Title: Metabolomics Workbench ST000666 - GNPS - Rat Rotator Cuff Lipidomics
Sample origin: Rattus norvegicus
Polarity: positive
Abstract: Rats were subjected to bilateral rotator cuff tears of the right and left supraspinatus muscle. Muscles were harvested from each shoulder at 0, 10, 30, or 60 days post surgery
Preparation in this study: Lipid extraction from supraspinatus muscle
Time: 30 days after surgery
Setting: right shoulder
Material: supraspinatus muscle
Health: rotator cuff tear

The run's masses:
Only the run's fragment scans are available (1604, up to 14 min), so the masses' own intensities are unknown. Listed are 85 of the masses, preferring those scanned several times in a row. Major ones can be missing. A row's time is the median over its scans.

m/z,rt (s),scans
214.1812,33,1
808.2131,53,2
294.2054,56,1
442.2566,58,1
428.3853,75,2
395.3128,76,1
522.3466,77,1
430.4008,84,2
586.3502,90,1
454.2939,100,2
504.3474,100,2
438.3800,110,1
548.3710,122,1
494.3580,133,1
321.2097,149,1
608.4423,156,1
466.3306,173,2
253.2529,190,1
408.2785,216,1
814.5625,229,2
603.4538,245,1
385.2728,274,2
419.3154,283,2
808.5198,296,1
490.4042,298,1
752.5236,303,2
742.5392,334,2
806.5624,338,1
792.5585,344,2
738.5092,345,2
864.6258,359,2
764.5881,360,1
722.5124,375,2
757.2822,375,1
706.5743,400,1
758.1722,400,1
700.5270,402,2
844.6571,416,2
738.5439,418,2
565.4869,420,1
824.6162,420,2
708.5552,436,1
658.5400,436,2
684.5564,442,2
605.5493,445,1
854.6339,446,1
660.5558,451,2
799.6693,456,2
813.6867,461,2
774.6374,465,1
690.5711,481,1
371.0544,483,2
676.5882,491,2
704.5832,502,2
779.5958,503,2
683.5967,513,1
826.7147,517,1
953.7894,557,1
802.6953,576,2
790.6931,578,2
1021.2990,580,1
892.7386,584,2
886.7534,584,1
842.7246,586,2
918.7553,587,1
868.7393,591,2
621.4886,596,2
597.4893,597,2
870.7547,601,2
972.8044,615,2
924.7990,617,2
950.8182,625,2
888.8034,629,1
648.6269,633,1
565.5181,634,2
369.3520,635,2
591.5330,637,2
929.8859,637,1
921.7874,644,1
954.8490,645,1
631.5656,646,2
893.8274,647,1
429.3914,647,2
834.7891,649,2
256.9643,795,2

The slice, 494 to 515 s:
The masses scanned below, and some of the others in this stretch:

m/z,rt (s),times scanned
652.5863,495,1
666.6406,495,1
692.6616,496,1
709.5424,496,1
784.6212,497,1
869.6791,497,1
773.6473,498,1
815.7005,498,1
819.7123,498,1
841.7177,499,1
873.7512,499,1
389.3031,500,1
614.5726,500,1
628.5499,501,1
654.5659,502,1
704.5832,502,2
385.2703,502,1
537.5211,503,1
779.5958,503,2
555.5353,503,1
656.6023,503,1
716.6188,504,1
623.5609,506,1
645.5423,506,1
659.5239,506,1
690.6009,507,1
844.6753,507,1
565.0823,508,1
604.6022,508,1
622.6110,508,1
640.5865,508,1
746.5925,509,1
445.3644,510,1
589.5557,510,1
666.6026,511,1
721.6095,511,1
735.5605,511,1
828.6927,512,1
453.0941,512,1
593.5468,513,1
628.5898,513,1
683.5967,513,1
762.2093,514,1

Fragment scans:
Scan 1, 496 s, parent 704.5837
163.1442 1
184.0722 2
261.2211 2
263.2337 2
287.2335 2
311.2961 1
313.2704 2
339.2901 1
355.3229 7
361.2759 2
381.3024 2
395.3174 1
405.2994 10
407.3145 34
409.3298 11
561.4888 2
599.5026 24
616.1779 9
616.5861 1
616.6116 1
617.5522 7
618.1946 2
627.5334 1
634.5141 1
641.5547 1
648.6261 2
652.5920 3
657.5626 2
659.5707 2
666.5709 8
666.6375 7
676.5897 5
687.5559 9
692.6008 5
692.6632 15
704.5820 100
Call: Precursor loses NH3 to 687.5559, CO to 676.5897. Best ion formula, uncertain: C43H78NO6+. A better scan would help confirm this.

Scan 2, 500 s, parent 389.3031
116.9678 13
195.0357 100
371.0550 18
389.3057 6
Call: Not annotated.

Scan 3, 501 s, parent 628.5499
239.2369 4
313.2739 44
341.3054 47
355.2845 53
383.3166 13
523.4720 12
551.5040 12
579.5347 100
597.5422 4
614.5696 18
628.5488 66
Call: Fragments: 383.3166 C23H43O4+, 355.2845 C21H39O4+, 341.3054 C21H41O3+, 313.2739 C19H37O3+. Ion formula C37H74NO6+; adduct and structure open. Class: Glycerolipids.

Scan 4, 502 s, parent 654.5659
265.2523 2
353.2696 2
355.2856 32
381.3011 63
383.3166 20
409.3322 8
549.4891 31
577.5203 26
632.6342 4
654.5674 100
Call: Fragment formulas: 549.4891 C35H65O4+, 381.3011 C23H41O4+, 355.2856 C21H39O4+. Likely formula C39H72O6 ([M+NH4]+, ion C39H76NO6+). Class: Glycerolipids.

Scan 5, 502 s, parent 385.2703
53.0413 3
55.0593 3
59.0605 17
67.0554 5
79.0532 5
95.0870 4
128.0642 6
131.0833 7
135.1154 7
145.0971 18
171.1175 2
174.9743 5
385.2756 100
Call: Fragments with one fitting formula: 171.1175 C13H15+, 145.0971 C6H13N2O2+, 59.0605 C2H7N2+.

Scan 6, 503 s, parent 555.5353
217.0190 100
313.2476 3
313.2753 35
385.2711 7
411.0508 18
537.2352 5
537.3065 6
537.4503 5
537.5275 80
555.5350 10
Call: Ion formula C35H71O4+; adduct and structure open. A better scan would help confirm this.

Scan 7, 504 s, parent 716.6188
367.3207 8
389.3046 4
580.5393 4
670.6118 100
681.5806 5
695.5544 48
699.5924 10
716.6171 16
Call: Precursor loses CH2O2 to 670.6118. Assigned ions: 699.5924 C45H79O5+, 681.5806 C45H77O4+, 670.6118 C44H80NO3+, 389.3046 C25H41O3+, 367.3207 C23H43O3+. Best ion formula, uncertain: C45H82NO5+.

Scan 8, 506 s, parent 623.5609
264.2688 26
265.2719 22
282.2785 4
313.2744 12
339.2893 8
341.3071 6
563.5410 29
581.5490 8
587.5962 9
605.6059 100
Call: Precursor loses C2H4O2 to 563.5410. Peaks explained: 581.5490 C37H73O4+, 563.5410 C37H71O3+, 339.2893 C21H39O3+, 313.2744 C19H37O3+. Best ion formula, uncertain: C39H75O5+. Much of the strong signal is not assigned to this ion.

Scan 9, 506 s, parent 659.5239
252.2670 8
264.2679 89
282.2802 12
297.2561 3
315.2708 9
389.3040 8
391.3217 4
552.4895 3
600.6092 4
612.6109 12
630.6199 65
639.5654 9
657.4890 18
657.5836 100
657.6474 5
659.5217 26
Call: Elutes with scan 4, and the two masses fit one molecule, C39H72O6, as [M+NH4]+ there and [M+Na]+ here. So this ion is probably C39H72NaO6+.

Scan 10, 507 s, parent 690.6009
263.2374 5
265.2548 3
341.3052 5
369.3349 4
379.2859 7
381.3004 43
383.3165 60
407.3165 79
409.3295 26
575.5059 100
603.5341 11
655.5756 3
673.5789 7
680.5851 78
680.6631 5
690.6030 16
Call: Assigned product ions: 409.3295 C25H45O4+, 407.3165 C25H43O4+, 383.3165 C23H43O4+, 381.3004 C23H41O4+. Ion formula C43H80NO5+; adduct and structure open. Class: Glycerolipids.

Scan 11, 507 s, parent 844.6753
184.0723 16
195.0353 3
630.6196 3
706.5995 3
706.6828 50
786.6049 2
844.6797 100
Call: Likely formula C48H94NO8P ([M+H]+, ion C48H95NO8P+).

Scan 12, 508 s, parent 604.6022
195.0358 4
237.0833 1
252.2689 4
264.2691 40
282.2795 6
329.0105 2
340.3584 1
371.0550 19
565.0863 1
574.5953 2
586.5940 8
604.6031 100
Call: Assigned ions: 586.5940 C40H76NO+, 574.5953 C39H76NO+, 282.2795 C18H36NO+, 264.2691 C18H34N+, 252.2689 C17H34N+. Ion formula C40H78NO2+; adduct and structure open. Class: Sphingolipids.

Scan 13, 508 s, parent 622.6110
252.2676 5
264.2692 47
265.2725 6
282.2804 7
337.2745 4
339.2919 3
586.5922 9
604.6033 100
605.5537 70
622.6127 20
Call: Level 3: Cer 18:1;O2/22:0 | C40H79NO3 | [M+H]+.

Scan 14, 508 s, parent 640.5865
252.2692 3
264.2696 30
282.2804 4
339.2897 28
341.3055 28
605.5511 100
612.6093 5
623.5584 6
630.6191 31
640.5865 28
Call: Assigned ions: 605.5511 C39H73O4+, 341.3055 C21H41O3+, 339.2897 C21H39O3+, 264.2696 C18H34N+. Ion formula C39H78NO5+; adduct and structure open. Class: Glycerolipids.

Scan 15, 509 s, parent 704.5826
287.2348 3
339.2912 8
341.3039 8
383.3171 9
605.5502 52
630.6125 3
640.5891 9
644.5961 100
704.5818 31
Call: Peaks explained: 605.5502 C39H73O4+, 383.3171 C23H43O4+. Best ion formula, uncertain: C43H78NO6+.

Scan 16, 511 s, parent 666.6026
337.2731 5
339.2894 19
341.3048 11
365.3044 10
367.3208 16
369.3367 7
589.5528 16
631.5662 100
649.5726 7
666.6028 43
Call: Assigned ions: 631.5662 C41H75O4+, 339.2894 C21H39O3+. Likely formula C41H76O5 ([M+NH4]+, ion C41H80NO5+). Class: Glycerolipids.

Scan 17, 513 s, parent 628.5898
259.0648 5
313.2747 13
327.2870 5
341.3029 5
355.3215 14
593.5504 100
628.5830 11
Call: Fragments: 593.5504 C38H73O4+, 355.3215 C22H43O3+, 313.2747 C19H37O3+. Likely formula C38H74O5 ([M+NH4]+, ion C38H78NO5+). Class: Glycerolipids.

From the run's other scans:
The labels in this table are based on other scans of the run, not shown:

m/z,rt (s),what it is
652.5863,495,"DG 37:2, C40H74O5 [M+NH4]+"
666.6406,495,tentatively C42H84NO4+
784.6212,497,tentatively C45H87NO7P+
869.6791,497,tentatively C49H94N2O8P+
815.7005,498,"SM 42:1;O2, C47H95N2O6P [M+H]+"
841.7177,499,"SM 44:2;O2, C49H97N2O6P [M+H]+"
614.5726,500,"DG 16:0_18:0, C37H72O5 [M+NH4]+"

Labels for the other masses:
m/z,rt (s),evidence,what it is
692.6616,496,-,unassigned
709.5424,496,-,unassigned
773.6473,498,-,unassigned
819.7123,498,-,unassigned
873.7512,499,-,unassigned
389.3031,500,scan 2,unassigned
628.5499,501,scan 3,C37H74NO6+
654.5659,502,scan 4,probably C39H72O6 [M+NH4]+
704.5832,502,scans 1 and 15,tentatively C43H78NO6+
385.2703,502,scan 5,unassigned
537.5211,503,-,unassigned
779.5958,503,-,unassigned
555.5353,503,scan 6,probably C35H71O4+
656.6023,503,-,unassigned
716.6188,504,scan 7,tentatively C45H82NO5+
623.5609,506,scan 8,tentatively C39H75O5+ (the spectrum may be mixed)
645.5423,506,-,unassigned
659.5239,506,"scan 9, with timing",probably [M+Na]+ of the molecule that gives 654.5659 (C39H72O6)
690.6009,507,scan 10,C43H80NO5+
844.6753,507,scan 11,probably C48H94NO8P [M+H]+
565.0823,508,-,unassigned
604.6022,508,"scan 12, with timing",probably [M+H-H2O]+ of the molecule that gives 622.6110 (Cer 18:1;O2/22:0)
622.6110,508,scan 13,"Cer 18:1;O2/22:0, C40H79NO3 [M+H]+"
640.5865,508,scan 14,C39H78NO5+
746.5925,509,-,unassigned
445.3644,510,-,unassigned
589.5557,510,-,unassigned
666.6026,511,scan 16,probably C41H76O5 [M+NH4]+
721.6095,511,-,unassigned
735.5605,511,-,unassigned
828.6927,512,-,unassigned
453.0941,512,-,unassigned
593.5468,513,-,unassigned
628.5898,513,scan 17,probably C38H74O5 [M+NH4]+
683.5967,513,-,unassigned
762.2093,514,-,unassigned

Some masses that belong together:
- At 502 s, 2 masses probably come from one molecule, C39H72O6: 654.5659 [M+NH4]+ and 659.5239 [M+Na]+.
- At 508 s, 2 masses probably come from one molecule, Cer 18:1;O2/22:0 (C40H79NO3): 622.6110 [M+H]+ and 604.6022 [M+H-H2O]+.